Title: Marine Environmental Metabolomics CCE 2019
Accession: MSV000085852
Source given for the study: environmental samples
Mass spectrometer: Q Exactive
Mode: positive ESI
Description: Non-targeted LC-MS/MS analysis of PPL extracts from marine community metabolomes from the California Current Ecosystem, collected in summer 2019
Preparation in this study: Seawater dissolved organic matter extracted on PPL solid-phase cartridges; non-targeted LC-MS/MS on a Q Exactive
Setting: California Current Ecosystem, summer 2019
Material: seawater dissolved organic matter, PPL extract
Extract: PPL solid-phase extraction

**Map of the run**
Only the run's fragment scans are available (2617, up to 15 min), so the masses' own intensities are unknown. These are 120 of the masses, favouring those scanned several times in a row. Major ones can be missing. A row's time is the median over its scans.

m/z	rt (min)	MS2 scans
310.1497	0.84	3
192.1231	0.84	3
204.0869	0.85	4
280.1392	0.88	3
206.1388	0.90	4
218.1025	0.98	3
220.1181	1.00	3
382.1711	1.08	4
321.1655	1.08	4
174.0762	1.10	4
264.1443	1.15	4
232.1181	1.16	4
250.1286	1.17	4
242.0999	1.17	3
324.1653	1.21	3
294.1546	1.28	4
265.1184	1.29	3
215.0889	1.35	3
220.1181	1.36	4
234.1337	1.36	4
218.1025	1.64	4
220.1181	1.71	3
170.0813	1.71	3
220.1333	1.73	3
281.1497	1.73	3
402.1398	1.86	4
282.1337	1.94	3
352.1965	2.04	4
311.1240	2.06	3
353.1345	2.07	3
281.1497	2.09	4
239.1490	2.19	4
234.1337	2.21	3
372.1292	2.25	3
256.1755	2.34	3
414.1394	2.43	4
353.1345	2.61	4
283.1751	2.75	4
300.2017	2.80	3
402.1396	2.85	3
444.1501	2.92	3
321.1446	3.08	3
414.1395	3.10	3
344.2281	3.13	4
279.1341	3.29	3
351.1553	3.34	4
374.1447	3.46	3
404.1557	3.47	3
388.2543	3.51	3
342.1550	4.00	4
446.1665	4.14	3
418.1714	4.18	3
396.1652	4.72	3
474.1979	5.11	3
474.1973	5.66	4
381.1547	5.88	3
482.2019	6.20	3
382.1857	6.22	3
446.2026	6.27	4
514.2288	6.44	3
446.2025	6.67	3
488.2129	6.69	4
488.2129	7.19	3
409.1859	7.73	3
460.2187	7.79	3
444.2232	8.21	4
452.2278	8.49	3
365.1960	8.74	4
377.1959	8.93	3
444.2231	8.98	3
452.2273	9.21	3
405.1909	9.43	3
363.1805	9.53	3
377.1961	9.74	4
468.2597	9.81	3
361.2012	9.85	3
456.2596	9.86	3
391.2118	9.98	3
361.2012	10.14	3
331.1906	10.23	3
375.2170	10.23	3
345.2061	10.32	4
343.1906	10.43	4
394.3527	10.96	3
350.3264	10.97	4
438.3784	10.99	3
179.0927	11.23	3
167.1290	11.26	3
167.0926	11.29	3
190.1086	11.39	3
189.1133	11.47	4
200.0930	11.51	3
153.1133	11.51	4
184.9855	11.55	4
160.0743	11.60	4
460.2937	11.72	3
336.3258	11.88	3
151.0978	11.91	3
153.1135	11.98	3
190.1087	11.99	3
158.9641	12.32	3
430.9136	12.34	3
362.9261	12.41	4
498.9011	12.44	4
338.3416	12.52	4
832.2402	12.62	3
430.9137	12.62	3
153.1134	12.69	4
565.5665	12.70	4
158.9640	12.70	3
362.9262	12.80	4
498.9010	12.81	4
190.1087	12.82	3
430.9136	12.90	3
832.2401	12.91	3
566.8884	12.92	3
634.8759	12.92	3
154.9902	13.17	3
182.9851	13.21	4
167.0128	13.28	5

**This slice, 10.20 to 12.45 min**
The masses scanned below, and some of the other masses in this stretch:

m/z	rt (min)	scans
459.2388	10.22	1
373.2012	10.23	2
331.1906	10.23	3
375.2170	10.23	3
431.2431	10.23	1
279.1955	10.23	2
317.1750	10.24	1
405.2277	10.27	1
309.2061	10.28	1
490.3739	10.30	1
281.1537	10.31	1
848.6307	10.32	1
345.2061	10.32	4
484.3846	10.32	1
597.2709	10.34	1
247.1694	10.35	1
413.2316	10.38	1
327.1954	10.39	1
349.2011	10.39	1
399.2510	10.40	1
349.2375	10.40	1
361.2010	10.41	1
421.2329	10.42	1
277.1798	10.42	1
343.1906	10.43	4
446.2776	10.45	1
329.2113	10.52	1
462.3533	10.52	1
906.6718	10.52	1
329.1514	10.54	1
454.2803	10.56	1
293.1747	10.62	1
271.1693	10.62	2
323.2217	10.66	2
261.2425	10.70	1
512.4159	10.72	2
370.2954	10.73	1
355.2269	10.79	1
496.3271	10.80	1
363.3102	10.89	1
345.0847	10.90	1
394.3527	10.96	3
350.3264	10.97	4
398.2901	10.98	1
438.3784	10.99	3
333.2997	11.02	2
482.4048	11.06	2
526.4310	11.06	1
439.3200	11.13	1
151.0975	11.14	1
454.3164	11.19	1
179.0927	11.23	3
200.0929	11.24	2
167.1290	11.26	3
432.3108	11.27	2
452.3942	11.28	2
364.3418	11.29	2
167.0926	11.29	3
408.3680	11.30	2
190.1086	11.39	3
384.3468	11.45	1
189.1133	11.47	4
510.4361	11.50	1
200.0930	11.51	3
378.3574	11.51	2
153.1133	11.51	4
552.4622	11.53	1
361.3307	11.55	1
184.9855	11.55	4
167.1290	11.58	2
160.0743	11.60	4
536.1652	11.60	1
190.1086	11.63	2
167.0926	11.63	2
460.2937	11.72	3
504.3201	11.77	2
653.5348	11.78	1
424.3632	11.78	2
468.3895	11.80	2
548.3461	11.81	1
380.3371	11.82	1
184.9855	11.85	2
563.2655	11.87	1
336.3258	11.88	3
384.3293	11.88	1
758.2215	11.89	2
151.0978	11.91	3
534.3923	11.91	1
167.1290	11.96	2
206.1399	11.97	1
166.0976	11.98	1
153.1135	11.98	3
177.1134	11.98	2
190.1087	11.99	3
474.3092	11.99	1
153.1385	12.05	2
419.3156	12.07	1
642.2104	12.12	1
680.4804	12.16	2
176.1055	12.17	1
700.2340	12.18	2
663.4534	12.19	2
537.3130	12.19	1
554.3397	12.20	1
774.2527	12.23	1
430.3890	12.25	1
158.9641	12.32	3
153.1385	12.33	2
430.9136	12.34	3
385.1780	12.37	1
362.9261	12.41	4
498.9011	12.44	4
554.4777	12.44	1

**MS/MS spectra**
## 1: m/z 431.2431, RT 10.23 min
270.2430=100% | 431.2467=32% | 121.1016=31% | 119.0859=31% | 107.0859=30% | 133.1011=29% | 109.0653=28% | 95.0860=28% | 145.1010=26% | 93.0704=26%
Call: Ion C25H35O6+, likely [M+H]+ of C25H34O6; structure open.
Fragment ions:
  m/z 431.2467 precursor
  m/z 145.1010 C11H13+
  m/z 133.1011 C10H13+
  m/z 121.1016 C9H13+
  m/z 119.0859 C9H11+
  m/z 109.0653 C7H9O+
  m/z 107.0859 C8H11+
  m/z 95.0860 C7H11+
  m/z 93.0704 C7H9+

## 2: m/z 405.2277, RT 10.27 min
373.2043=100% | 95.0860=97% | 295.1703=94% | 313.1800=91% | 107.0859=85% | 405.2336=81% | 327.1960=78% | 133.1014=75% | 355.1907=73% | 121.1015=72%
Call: Ion formula probably C23H33O6+.
Fragment ions:
  m/z 405.2336 precursor
  m/z 355.1907 C22H27O4+
  m/z 327.1960 C21H27O3+ loss of C2H6O3
  m/z 313.1800 C20H25O3+ loss of C3H8O3
  m/z 295.1703 C20H23O2+
  m/z 133.1014 C10H13+
  m/z 121.1015 C9H13+
  m/z 107.0859 C8H11+
  m/z 95.0860 C7H11+

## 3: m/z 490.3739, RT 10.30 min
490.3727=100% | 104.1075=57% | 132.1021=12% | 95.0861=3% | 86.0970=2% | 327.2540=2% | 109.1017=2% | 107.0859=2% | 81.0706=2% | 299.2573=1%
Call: Ranked ion formulas (unconfirmed): C26H52NO7+, score 0.80. Small ions: 104.1075 C5H14NO+. Commonly read as 104.1075 (choline), though other structures fit.

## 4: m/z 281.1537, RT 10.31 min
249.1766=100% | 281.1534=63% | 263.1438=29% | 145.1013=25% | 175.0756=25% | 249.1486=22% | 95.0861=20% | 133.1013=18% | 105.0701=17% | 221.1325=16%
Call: Composition C19H21O2+; not identified further. A better scan would help confirm this.
Fragment ions:
  m/z 281.1534 precursor
  m/z 263.1438 C19H19O+ loss of H2O
  m/z 221.1325 C17H17+ loss of C2H4O2
  m/z 175.0756 C11H11O2+
  m/z 145.1013 C11H13+
  m/z 133.1013 C10H13+
  m/z 105.0701 C8H9+
  m/z 95.0861 C7H11+

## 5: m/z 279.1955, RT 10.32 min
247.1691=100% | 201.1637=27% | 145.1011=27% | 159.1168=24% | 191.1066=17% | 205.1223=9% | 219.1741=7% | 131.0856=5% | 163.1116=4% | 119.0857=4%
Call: Composition C17H27O3+; not identified further.

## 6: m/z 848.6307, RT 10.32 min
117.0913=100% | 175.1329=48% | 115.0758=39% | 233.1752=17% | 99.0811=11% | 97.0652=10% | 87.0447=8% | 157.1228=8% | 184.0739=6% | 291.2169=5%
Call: Likely CC(O)COC(C)COC(C)COC(C)COC(C)COC(C)COC(C)COC(C)COC(C)COC(C)COC(C)COC(C)COC(C)COC(C)CO (C42H86O15, [M+NH4]+). Class: Organooxygen compounds.
Candidates for C42H86O15 [M+NH4]+, with the chance of each:
  77% CC(O)COC(C)COC(C)COC(C)COC(C)COC(C)COC(C)COC(C)COC(C)COC(C)COC(C)COC(C)COC(C)COC(C)CO
  23% something else
Fragment ions:
  m/z 291.2169 C15H31O5+
  m/z 233.1752 C12H25O4+
  m/z 175.1329 C9H19O3+
  m/z 157.1228 C9H17O2+
  m/z 117.0913 C6H13O2+
  m/z 115.0758 C6H11O2+
  m/z 99.0811 C6H11O+
  m/z 97.0652 C6H9O+
  m/z 87.0447 C4H7O2+

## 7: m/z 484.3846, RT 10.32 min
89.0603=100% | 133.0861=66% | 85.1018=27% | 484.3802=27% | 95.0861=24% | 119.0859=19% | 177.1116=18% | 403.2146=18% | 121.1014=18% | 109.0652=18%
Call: Ion C24H54NO8+, likely [M+NH4]+ of C24H50O8; structure open. A better scan would help confirm this.
Candidates for C24H50O8 [M+NH4]+, with the chance of each:
  33% CCCCCCCCCCOCCOCCOCCOCCOCCOCCOCCO
  67% something else
Fragment ions:
  m/z 133.0861 C6H13O3+
  m/z 121.1014 C9H13+
  m/z 119.0859 C9H11+
  m/z 109.0652 C7H9O+
  m/z 95.0861 C7H11+
  m/z 89.0603 C4H9O2+
  m/z 85.1018 C6H13+

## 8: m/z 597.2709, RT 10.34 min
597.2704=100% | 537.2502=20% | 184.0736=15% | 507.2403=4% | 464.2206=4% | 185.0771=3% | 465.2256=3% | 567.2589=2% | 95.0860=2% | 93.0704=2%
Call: Mass differences fit C2H4O2 to 537.2502. Small ions: 95.0860 C7H11+, 93.0704 C7H9+.

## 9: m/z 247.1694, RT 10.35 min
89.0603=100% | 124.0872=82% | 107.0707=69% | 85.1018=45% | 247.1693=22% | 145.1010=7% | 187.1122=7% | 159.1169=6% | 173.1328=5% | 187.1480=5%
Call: Composition C16H23O2+; not identified further.

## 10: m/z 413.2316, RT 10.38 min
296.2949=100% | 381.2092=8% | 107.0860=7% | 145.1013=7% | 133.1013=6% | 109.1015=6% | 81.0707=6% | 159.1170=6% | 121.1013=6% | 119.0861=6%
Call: Small ions: 159.1170 C12H15+, 145.1013 C11H13+, 133.1013 C10H13+, 121.1013 C9H13+, 119.0861 C9H11+, 109.1015 C8H13+, 107.0860 C8H11+, 81.0707 C6H9+.

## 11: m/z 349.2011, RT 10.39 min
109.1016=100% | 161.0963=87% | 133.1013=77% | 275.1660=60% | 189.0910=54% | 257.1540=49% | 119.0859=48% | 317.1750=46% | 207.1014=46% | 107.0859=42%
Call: Ion C20H29O5+, likely [M+H]+ of C20H28O5; structure open.
Candidates for C20H28O5 [M+H]+, with the chance of each:
  14% CC(=O)OC1CCC(=O)C2(CC(=O)OC2C=C(C)CCC=C(C)C)C1
  3% COC(=O)CC12CC(OC1C=C(C)C=CC=C(C)C)C(OC)CC2=O (in silico)
  3% COC(=O)CC1CCC2C3CC(=O)CC3(C)CCC2C12COC(=O)C2
  80% something else
Fragment ions:
  m/z 317.1750 C19H25O4+ loss of CH4O
  m/z 275.1660 C17H23O3+ loss of C3H6O2
  m/z 257.1540 C17H21O2+ loss of C3H8O3
  m/z 207.1014 C12H15O3+
  m/z 189.0910 C12H13O2+
  m/z 161.0963 C11H13O+
  m/z 133.1013 C10H13+
  m/z 119.0859 C9H11+
  m/z 109.1016 C8H13+
  m/z 107.0859 C8H11+

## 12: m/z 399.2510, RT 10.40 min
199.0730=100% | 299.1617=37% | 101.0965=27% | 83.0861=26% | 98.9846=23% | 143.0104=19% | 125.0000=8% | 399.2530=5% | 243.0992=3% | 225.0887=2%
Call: Level 2: Tri(butoxyethyl)phosphate | C18H39O7P | [M+H]+ | CCCCOCCOP(=O)(OCCOCCCC)OCCOCCCC. Belongs to Organic acids and derivatives / Organic phosphoric acids and derivatives.
Fragment ions:
  m/z 399.2530 precursor
  m/z 299.1617 C12H28O6P+ from *OP(=O)(OCCOCCCC)OCCOCCCC
  m/z 243.0992 C8H20O6P+
  m/z 225.0887 C8H18O5P+
  m/z 199.0730 C6H16O5P+
  m/z 143.0104 C2H8O5P+
  m/z 125.0000 C2H6O4P+
  m/z 101.0965 C6H13O+ from *CCOCCCC
  m/z 98.9846 H4O4P+
  m/z 83.0861 C6H11+

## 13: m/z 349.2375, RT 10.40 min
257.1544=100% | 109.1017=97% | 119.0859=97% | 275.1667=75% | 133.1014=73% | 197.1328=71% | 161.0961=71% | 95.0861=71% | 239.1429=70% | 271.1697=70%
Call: Ion C21H33O4+, likely [M+H]+ of C21H32O4; structure open.
Fragment ions:
  m/z 271.1697 C18H23O2+
  m/z 161.0961 C11H13O+
  m/z 133.1014 C10H13+
  m/z 119.0859 C9H11+
  m/z 109.1017 C8H13+
  m/z 95.0861 C7H11+

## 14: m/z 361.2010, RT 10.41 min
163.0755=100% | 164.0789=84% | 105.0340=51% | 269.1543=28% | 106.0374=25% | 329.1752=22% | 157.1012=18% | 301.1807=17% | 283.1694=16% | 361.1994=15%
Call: Ion C21H29O5+, likely [M+H]+ of C21H28O5; structure open.
Fragment ions:
  m/z 361.1994 precursor
  m/z 329.1752 C20H25O4+ loss of CH4O
  m/z 301.1807 C19H25O3+ loss of C2H4O2
  m/z 283.1694 C19H23O2+ loss of C2H6O3
  m/z 269.1543 C18H21O2+ loss of C3H8O3
  m/z 163.0755 C10H11O2+
  m/z 157.1012 C12H13+
  m/z 105.0340 C7H5O+

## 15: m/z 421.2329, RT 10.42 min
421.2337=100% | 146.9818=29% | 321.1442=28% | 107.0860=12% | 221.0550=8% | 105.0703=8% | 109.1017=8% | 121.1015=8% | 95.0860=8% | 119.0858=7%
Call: Elutes with scan 12, and the two masses fit one molecule, C18H39O7P, as [M+H]+ there and [M+Na]+ here. Likely Tri(butoxyethyl)phosphate, CCCCOCCOP(=O)(OCCOCCCC)OCCOCCCC (C18H39O7P, [M+Na]+). A better scan would help confirm this.
Candidates for C18H39O7P [M+Na]+, with the chance of each:
  77% Tri(butoxyethyl)phosphate, CCCCOCCOP(=O)(OCCOCCCC)OCCOCCCC
  7% tris[2-(2-methylpropoxy)ethyl] phosphate, CC(C)COCCOP(=O)(OCCOCC(C)C)OCCOCC(C)C
  16% something else
Fragment ions:
  m/z 421.2337 precursor
  m/z 321.1442 C12H27NaO6P+
  m/z 221.0550 C6H15NaO5P+
  m/z 146.9818 C2H5NaO4P+
  m/z 121.1015 C9H13+
  m/z 119.0858 C9H11+
  m/z 109.1017 C8H13+
  m/z 107.0860 C8H11+
  m/z 105.0703 C8H9+
  m/z 95.0860 C7H11+

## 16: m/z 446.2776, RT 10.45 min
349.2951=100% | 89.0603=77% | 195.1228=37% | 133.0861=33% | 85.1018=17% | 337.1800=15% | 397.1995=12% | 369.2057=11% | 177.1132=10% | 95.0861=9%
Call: Tentatively CCCCCCCCCCCOCCOCCOCCOCCOS(=O)(=O)O or a related isomer (C19H40O8S, [M+NH4]+).
Fragment ions:
  m/z 349.2951 C19H41O5+ loss of H3NO3S
  m/z 195.1228 C8H19O5+
  m/z 177.1132 C8H17O4+
  m/z 133.0861 C6H13O3+
  m/z 95.0861 C7H11+
  m/z 89.0603 C4H9O2+
  m/z 85.1018 C6H13+

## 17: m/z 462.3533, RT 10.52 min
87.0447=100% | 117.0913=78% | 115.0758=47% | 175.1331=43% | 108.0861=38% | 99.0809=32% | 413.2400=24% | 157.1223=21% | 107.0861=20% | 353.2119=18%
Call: Small ions: 117.0913 C6H13O2+, 115.0758 C6H11O2+, 107.0861 C8H11+, 99.0809 C6H11O+, 87.0447 C4H7O2+.

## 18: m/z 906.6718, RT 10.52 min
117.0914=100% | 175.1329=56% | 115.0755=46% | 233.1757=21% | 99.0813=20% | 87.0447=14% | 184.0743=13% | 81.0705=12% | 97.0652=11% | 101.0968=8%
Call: Likely CC(O)COC(C)COC(C)COC(C)COC(C)COC(C)COC(C)COC(C)COC(C)COC(C)COC(C)COC(C)COC(C)COC(C)COC(C)CO (C45H92O16, [M+NH4]+). Class: Organooxygen compounds.
Candidates for C45H92O16 [M+NH4]+, with the chance of each:
  75% CC(O)COC(C)COC(C)COC(C)COC(C)COC(C)COC(C)COC(C)COC(C)COC(C)COC(C)COC(C)COC(C)COC(C)COC(C)CO
  25% something else
Fragment ions:
  m/z 233.1757 C12H25O4+
  m/z 175.1329 C9H19O3+
  m/z 117.0914 C6H13O2+
  m/z 115.0755 C6H11O2+
  m/z 101.0968 C6H13O+
  m/z 99.0813 C6H11O+
  m/z 97.0652 C6H9O+
  m/z 87.0447 C4H7O2+
  m/z 81.0705 C6H9+

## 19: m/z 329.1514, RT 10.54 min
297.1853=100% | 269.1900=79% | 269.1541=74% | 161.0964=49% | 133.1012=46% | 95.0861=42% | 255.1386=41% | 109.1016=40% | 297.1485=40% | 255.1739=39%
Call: Small ions: 133.1012 C10H13+, 109.1016 C8H13+, 95.0861 C7H11+.

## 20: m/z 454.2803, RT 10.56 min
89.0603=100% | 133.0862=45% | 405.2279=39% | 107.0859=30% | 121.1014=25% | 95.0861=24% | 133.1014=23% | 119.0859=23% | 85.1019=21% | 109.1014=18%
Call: Ion C24H40NO7+, likely [M+NH4]+ of C24H36O7; structure open.
Fragment ions:
  m/z 405.2279 C23H33O6+
  m/z 133.1014 C10H13+
  m/z 121.1014 C9H13+
  m/z 119.0859 C9H11+
  m/z 109.1014 C8H13+
  m/z 107.0859 C8H11+
  m/z 95.0861 C7H11+
  m/z 85.1019 C6H13+

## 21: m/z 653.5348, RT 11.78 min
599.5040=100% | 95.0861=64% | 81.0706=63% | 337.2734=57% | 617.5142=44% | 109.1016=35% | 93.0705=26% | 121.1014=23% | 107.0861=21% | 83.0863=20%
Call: Ion formula probably C39H73O7+.
Fragment ions:
  m/z 617.5142 C39H69O5+ loss of 2 H2O
  m/z 599.5040 C39H67O4+ loss of 3 H2O
  m/z 121.1014 C9H13+
  m/z 109.1016 C8H13+
  m/z 107.0861 C8H11+
  m/z 95.0861 C7H11+
  m/z 93.0705 C7H9+
  m/z 83.0863 C6H11+
  m/z 81.0706 C6H9+

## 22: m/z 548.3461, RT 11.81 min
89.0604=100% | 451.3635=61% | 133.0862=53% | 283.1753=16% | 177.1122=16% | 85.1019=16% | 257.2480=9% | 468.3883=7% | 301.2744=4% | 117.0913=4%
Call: Tentatively CCCCCCCCCCCCOCCOCCOCCOCCOCCOCCOS(=O)(=O)O or a related isomer (C24H50O10S, [M+NH4]+). Class: Organic sulfuric acids and derivatives.
Fragment ions:
  m/z 451.3635 C24H51O7+ loss of H3NO3S
  m/z 301.2744 C18H37O3+
  m/z 283.1753 C12H27O7+
  m/z 257.2480 C16H33O2+
  m/z 177.1122 C8H17O4+
  m/z 133.0862 C6H13O3+
  m/z 89.0604 C4H9O2+
  m/z 85.1019 C6H13+

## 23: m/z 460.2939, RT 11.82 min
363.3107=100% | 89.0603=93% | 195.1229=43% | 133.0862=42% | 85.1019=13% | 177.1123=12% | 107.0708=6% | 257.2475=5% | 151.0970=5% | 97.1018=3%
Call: Likely CCCCCCCCCCCCOCCOCCOCCOCCOS(=O)(=O)O or a close isomer (C20H42O8S, [M+NH4]+).
Fragment ions:
  m/z 363.3107 C20H43O5+ loss of H3NO3S
  m/z 257.2475 C16H33O2+
  m/z 195.1229 C8H19O5+
  m/z 177.1123 C8H17O4+
  m/z 151.0970 C6H15O4+
  m/z 133.0862 C6H13O3+
  m/z 107.0708 C4H11O3+
  m/z 89.0603 C4H9O2+
  m/z 85.1019 C6H13+

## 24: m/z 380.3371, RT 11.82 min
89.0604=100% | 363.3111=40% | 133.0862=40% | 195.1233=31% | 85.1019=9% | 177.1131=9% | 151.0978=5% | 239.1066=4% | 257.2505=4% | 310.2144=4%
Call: Likely 3,6,9,12-Tetraoxatetracosan-1-ol, CCCCCCCCCCCCOCCOCCOCCOCCO or a close isomer (C20H42O5, [M+NH4]+). Class: Organooxygen compounds.
Fragment ions:
  m/z 363.3111 C20H43O5+ loss of NH3
  m/z 195.1233 C8H19O5+
  m/z 151.0978 C6H15O4+
  m/z 85.1019 C6H13+

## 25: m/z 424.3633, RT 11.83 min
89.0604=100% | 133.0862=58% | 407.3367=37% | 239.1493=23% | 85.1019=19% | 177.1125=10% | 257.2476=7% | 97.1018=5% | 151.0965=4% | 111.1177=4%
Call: Likely Laureth-5, CCCCCCCCCCCCOCCOCCOCCOCCOCCO or a close isomer (C22H46O6, [M+NH4]+). Class: Organooxygen compounds.
Fragment ions:
  m/z 407.3367 C22H47O6+ loss of NH3
  m/z 239.1493 C10H23O6+
  m/z 97.1018 C7H13+
  m/z 85.1019 C6H13+

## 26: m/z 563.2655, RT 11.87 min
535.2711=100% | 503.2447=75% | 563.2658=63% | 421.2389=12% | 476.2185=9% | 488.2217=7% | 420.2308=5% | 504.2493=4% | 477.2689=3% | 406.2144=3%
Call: Ion formula probably C34H35N4O4+. Class: Tetrapyrroles and derivatives.
Candidates for C34H34N4O4 [M+H]+, with the chance of each:
  20% C=CC1=C(C)c2cc3[nH]c(cc4nc(cc5[nH]c(cc1n2)c(C)c5CCC(=O)O)C(CCOC=O)=C4C)c(C)c3C=C
  80% something else
Fragment ions:
  m/z 563.2658 precursor
  m/z 535.2711 C33H35N4O3+ loss of CO
  m/z 503.2447 C32H31N4O2+ loss of C2H4O2
  m/z 420.2308 C25H30N3O3+

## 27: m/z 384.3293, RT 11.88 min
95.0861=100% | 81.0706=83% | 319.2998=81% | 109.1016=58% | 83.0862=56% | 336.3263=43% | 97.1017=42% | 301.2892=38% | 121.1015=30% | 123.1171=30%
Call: Ion C23H46NOS+, likely [M+H]+ of C23H45NOS; structure open.
Fragment ions:
  m/z 336.3263 C22H42NO+ loss of CH4S
  m/z 319.2998 C22H39O+
  m/z 301.2892 C22H37+
  m/z 123.1171 C9H15+
  m/z 121.1015 C9H13+
  m/z 109.1016 C8H13+
  m/z 97.1017 C7H13+
  m/z 95.0861 C7H11+
  m/z 83.0862 C6H11+
  m/z 81.0706 C6H9+

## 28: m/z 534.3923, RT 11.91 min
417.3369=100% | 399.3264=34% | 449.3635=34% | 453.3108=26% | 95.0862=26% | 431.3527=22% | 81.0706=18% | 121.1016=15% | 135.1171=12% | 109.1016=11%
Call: Ion formula probably C29H57ClNO5+.
Fragment ions:
  m/z 135.1171 C10H15+
  m/z 121.1016 C9H13+
  m/z 109.1016 C8H13+
  m/z 95.0862 C7H11+
  m/z 81.0706 C6H9+

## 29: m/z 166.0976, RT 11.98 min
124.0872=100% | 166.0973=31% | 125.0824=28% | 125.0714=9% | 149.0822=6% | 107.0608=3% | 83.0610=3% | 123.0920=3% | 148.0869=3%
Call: Ion C8H12N3O+, likely [M+H]+ of C8H11N3O; structure open.
Candidates for C8H11N3O [M+H]+, with the chance of each:
  9% N-(2,5-dimethylpyrimidin-4-yl)acetamide, CC(=O)Nc1nc(C)ncc1C (in silico)
  4% CC(=O)Nc1cnc(C)nc1C (in silico)
  4% CC(=O)Nc1nc(C)cnc1C (in silico)
  83% something else
Fragment ions:
  m/z 166.0973 precursor
  m/z 125.0714 C6H9N2O+ loss of C2H3N
  m/z 124.0872 C6H10N3+ loss of C2H2O

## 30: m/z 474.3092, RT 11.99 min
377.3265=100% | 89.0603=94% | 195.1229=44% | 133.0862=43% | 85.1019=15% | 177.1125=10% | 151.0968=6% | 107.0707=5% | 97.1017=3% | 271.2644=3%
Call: Tentatively CCCCCCCCCCCCCOCCOCCOCCOCCOS(=O)(=O)O or a related isomer (C21H44O8S, [M+NH4]+).
Fragment ions:
  m/z 377.3265 C21H45O5+ loss of H3NO3S
  m/z 195.1229 C8H19O5+
  m/z 177.1125 C8H17O4+
  m/z 151.0968 C6H15O4+
  m/z 133.0862 C6H13O3+
  m/z 107.0707 C4H11O3+
  m/z 89.0603 C4H9O2+
  m/z 85.1019 C6H13+

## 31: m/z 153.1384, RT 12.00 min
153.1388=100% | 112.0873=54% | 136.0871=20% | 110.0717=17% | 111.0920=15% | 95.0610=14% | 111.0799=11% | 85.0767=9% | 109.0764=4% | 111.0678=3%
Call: Mass differences fit C3H6 to 111.0920, C5H8 to 85.0767. Small ions: 111.0920 C6H11N2+, 109.0764 C6H9N2+, 95.0610 C5H7N2+, 85.0767 C4H9N2+.

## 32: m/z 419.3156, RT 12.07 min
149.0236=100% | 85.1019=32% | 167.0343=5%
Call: Tentatively Diisononyl phthalate, CC(C)CCCCCCOC(=O)c1ccccc1C(=O)OCCCCCCC(C)C or a related isomer (C26H42O4, [M+H]+). Class: Benzene and substituted derivatives.
Fragment ions:
  m/z 167.0343 C8H7O4+
  m/z 149.0236 C8H5O3+
  m/z 85.1019 C6H13+

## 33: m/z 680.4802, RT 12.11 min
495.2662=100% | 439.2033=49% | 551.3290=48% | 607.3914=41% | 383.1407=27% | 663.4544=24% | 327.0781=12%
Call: Likely Tris(2,4-di-tert-butylphenyl)phosphate, CC(C)(C)c1ccc(OP(=O)(Oc2ccc(C(C)(C)C)cc2C(C)(C)C)Oc2ccc(C(C)(C)C)cc2C(C)(C)C)c(C(C)(C)C)c1 (C42H63O4P, [M+NH4]+). Class: Organic phosphoric acids and derivatives.
Candidates for C42H63O4P [M+NH4]+, with the chance of each:
  84% Tris(2,4-di-tert-butylphenyl)phosphate, CC(C)(C)c1ccc(OP(=O)(Oc2ccc(C(C)(C)C)cc2C(C)(C)C)Oc2ccc(C(C)(C)C)cc2C(C)(C)C)c(C(C)(C)C)c1
  16% something else
Fragment ions:
  m/z 663.4544 C42H64O4P+ loss of NH3
  m/z 607.3914 C38H56O4P+ loss of C4H11N
  m/z 551.3290 C34H48O4P+
  m/z 495.2662 C30H40O4P+
  m/z 439.2033 C26H32O4P+
  m/z 383.1407 C22H24O4P+
  m/z 327.0781 C18H16O4P+

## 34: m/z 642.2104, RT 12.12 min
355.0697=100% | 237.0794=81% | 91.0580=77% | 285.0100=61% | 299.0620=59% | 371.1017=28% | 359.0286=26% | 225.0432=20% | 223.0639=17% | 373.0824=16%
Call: Reads as siloxane background ion.

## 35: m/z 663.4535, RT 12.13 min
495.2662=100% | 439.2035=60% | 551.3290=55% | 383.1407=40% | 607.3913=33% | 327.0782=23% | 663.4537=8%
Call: Comes out with scan 33, and the two masses fit one molecule, C42H63O4P, as [M+NH4]+ there and [M+H]+ here. [M+H]+, C42H63O4P, CC(C)(C)c1ccc(OP(=O)(Oc2ccc(C(C)(C)C)cc2C(C)(C)C)Oc2ccc(C(C)(C)C)cc2C(C)(C)C)c(C(C)(C)C)c1, Tris(2,4-di-tert-butylphenyl)phosphate [level 2]. Compound class: Organic phosphoric acids and derivatives.
Fragment ions:
  m/z 663.4537 precursor
  m/z 607.3913 C38H56O4P+ loss of C4H8
  m/z 551.3290 C34H48O4P+
  m/z 495.2662 C30H40O4P+
  m/z 439.2035 C26H32O4P+
  m/z 383.1407 C22H24O4P+

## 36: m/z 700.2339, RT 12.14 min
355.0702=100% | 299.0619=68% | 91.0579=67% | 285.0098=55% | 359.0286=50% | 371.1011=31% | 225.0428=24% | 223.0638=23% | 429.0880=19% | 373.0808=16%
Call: Reads as siloxane background ion.

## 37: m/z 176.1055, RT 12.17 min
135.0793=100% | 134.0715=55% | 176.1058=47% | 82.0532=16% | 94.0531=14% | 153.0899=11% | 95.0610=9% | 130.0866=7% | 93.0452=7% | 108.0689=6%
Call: Small ions: 134.0715 C7H8N3+.

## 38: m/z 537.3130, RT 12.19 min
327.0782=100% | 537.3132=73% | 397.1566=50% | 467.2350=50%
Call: Ion C33H46O4P+, likely [M+H]+ of C33H45O4P; structure open. Class: Organic phosphoric acids and derivatives.
Candidates for C33H45O4P [M+H]+, with the chance of each:
  49% tris[4-(2-methylbutan-2-yl)phenyl] phosphate, CCC(C)(C)c1ccc(OP(=O)(Oc2ccc(C(C)(C)CC)cc2)Oc2ccc(C(C)(C)CC)cc2)cc1
  3% tris[2-(2-methylbutan-2-yl)phenyl] phosphate, CCC(C)(C)c1ccccc1OP(=O)(Oc1ccccc1C(C)(C)CC)Oc1ccccc1C(C)(C)CC
  3% tris(4-pentan-3-ylphenyl) phosphate, CCC(CC)c1ccc(OP(=O)(Oc2ccc(C(CC)CC)cc2)Oc2ccc(C(CC)CC)cc2)cc1
  45% something else
Fragment ions:
  m/z 537.3132 precursor
  m/z 467.2350 C28H36O4P+ loss of C5H10
  m/z 397.1566 C23H26O4P+
  m/z 327.0782 C18H16O4P+

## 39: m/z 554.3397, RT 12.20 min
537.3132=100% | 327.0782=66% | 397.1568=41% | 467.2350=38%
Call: Elutes with scan 38, and the two masses fit one molecule, C33H45O4P, as [M+H]+ there and [M+NH4]+ here. The ion is then C33H49NO4P+.
Candidates for C33H45O4P [M+NH4]+, with the chance of each:
  46% tris[4-(2-methylbutan-2-yl)phenyl] phosphate, CCC(C)(C)c1ccc(OP(=O)(Oc2ccc(C(C)(C)CC)cc2)Oc2ccc(C(C)(C)CC)cc2)cc1
  5% tris(4-pentylphenyl) phosphate, CCCCCc1ccc(OP(=O)(Oc2ccc(CCCCC)cc2)Oc2ccc(CCCCC)cc2)cc1
  49% something else
Fragment ions:
  m/z 537.3132 C33H46O4P+ loss of NH3
  m/z 467.2350 C28H36O4P+ loss of C5H13N
  m/z 397.1568 C23H26O4P+
  m/z 327.0782 C18H16O4P+

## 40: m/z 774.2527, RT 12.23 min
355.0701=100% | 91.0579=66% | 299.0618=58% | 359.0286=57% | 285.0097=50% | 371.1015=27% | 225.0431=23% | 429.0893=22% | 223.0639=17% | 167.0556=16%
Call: Reads as siloxane background ion.

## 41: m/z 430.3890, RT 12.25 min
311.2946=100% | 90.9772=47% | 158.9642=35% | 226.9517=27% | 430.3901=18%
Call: Composition C25H52NO4+; not identified further. A better scan would help confirm this.

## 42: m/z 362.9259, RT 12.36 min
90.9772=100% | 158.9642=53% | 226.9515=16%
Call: Reads as salt cluster ion.

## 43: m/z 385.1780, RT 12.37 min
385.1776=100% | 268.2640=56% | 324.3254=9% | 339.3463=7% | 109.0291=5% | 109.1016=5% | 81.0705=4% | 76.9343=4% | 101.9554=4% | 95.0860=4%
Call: Small ions: 109.1016 C8H13+, 109.0291 C6H5O2+, 95.0860 C7H11+, 81.0705 C6H9+.

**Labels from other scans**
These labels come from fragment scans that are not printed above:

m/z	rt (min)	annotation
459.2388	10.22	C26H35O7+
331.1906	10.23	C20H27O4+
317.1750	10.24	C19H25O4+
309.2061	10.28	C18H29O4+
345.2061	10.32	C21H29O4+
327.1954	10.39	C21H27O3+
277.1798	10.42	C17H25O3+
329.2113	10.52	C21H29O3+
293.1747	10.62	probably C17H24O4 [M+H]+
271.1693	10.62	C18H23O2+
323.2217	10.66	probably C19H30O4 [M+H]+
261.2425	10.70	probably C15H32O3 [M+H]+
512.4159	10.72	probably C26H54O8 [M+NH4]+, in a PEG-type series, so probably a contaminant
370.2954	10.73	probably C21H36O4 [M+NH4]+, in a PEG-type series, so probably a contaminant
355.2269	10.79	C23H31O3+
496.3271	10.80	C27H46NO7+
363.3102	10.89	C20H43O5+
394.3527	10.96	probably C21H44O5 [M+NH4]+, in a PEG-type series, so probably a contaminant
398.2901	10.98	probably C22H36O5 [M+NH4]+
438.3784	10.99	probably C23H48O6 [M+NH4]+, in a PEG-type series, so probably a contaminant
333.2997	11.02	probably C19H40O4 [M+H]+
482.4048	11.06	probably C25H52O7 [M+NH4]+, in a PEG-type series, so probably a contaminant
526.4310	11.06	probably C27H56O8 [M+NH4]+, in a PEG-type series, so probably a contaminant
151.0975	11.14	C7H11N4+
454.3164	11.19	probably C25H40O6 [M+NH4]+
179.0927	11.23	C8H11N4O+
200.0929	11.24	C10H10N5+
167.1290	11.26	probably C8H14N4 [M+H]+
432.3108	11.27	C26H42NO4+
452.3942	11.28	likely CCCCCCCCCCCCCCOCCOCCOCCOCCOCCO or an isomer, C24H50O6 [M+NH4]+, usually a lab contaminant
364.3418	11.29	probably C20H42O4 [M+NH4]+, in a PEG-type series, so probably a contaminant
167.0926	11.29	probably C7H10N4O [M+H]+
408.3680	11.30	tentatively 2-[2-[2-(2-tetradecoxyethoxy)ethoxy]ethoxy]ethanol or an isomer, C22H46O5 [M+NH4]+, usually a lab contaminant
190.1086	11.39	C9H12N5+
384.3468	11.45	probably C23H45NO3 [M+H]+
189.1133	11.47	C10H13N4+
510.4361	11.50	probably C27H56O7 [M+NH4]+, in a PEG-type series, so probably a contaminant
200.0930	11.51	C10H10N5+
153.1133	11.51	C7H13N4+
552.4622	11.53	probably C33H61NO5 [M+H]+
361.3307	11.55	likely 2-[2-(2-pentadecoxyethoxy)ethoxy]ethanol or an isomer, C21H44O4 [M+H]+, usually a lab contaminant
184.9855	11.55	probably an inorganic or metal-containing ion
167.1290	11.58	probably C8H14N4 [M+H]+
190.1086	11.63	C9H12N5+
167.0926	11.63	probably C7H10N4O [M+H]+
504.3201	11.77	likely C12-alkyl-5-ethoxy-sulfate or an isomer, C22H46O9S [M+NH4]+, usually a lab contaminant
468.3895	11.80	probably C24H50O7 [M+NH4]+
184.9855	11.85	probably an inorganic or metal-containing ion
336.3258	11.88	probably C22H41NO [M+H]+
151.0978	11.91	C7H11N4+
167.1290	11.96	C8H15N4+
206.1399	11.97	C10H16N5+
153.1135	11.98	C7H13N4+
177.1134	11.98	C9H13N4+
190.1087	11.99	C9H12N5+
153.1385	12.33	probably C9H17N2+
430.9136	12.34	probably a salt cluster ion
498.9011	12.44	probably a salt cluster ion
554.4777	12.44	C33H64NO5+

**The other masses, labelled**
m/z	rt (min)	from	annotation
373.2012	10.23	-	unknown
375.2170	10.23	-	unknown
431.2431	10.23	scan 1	probably C25H34O6 [M+H]+
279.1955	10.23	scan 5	probably C17H27O3+
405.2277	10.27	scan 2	tentatively C23H33O6+
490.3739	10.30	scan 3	unknown
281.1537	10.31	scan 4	probably C19H21O2+
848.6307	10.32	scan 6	likely CC(O)COC(C)COC(C)COC(C)COC(C)COC(C)COC(C)COC(C)COC(C)COC(C)COC(C)COC(C)COC(C)COC(C)CO, C42H86O15 [M+NH4]+, usually a lab contaminant
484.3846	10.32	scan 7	probably C24H50O8 [M+NH4]+
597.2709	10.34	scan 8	unknown
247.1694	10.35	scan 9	probably C16H23O2+
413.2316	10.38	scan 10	unknown
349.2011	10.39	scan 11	probably C20H28O5 [M+H]+
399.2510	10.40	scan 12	putatively Tri(butoxyethyl)phosphate, C18H39O7P [M+H]+, usually a lab contaminant
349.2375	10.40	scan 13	probably C21H32O4 [M+H]+
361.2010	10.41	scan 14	probably C21H28O5 [M+H]+
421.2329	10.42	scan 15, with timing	probably [M+Na]+ of the molecule that gives 399.2510 (putatively Tri(butoxyethyl)phosphate), usually a lab contaminant
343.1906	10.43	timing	probably [M+H-H2O]+ of the molecule that gives 361.2010 (C21H28O5)
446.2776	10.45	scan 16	tentatively CCCCCCCCCCCOCCOCCOCCOCCOS(=O)(=O)O or an isomer, C19H40O8S [M+NH4]+, usually a lab contaminant
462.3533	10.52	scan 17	unknown
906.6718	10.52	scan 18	likely CC(O)COC(C)COC(C)COC(C)COC(C)COC(C)COC(C)COC(C)COC(C)COC(C)COC(C)COC(C)COC(C)COC(C)COC(C)CO, C45H92O16 [M+NH4]+, usually a lab contaminant
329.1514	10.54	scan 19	unknown
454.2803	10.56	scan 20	probably C24H36O7 [M+NH4]+
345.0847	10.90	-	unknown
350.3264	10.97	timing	probably [M+NH4]+ of the molecule that gives 333.2997 (C19H40O4)
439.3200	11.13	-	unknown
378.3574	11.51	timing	probably [M+NH4]+ of the molecule that gives 361.3307 (likely 2-[2-(2-pentadecoxyethoxy)ethoxy]ethanol or an isomer), usually a lab contaminant
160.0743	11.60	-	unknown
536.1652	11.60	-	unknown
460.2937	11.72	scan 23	likely CCCCCCCCCCCCOCCOCCOCCOCCOS(=O)(=O)O or an isomer, C20H42O8S [M+NH4]+, usually a lab contaminant
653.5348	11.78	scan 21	tentatively C39H73O7+
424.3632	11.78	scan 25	likely Laureth-5 or an isomer, C22H46O6 [M+NH4]+, usually a lab contaminant
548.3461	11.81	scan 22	tentatively CCCCCCCCCCCCOCCOCCOCCOCCOCCOCCOS(=O)(=O)O or an isomer, C24H50O10S [M+NH4]+, usually a lab contaminant
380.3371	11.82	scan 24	likely 3,6,9,12-Tetraoxatetracosan-1-ol or an isomer, C20H42O5 [M+NH4]+, usually a lab contaminant
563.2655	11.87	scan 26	tentatively C34H35N4O4+
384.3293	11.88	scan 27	probably C23H45NOS [M+H]+
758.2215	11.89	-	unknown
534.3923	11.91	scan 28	tentatively C29H57ClNO5+
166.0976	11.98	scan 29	probably C8H11N3O [M+H]+
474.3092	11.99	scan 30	tentatively CCCCCCCCCCCCCOCCOCCOCCOCCOS(=O)(=O)O or an isomer, C21H44O8S [M+NH4]+, usually a lab contaminant
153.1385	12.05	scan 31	unknown
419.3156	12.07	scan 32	tentatively Diisononyl phthalate or an isomer, C26H42O4 [M+H]+, usually a lab contaminant
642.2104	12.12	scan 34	probably a siloxane background ion
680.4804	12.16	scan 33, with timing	probably [M+NH4]+ of the molecule that gives 663.4534 (putatively Tris(2,4-di-tert-butylphenyl)phosphate), usually a lab contaminant
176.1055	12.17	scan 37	unknown
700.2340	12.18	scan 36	probably a siloxane background ion
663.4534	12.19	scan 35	putatively Tris(2,4-di-tert-butylphenyl)phosphate, C42H63O4P [M+H]+, usually a lab contaminant
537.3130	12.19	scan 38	probably C33H45O4P [M+H]+
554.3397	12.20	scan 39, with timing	probably [M+NH4]+ of the molecule that gives 537.3130 (C33H45O4P)
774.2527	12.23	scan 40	probably a siloxane background ion
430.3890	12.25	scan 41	probably C25H52NO4+
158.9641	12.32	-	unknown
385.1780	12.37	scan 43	unknown
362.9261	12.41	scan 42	probably a salt cluster ion

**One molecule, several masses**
- At 10.40 min, 2 masses probably come from one molecule, putatively Tri(butoxyethyl)phosphate (C18H39O7P), usually a lab contaminant: 399.2510 [M+H]+ and 421.2329 [M+Na]+.
- At 10.41 min, 2 masses probably come from one molecule, C21H28O5: 361.2010 [M+H]+ and 343.1906 [M+H-H2O]+.
- At 11.02 min, 2 masses probably come from one molecule, C19H40O4: 333.2997 [M+H]+ and 350.3264 [M+NH4]+.
- At 11.55 min, 2 masses probably come from one molecule, likely 2-[2-(2-pentadecoxyethoxy)ethoxy]ethanol or an isomer (C21H44O4), usually a lab contaminant: 361.3307 [M+H]+ and 378.3574 [M+NH4]+.
- At 12.19 min, 2 masses probably come from one molecule, putatively Tris(2,4-di-tert-butylphenyl)phosphate (C42H63O4P), usually a lab contaminant: 663.4534 [M+H]+ and 680.4804 [M+NH4]+.
- At 12.19 min, 2 masses probably come from one molecule, C33H45O4P: 537.3130 [M+H]+ and 554.3397 [M+NH4]+.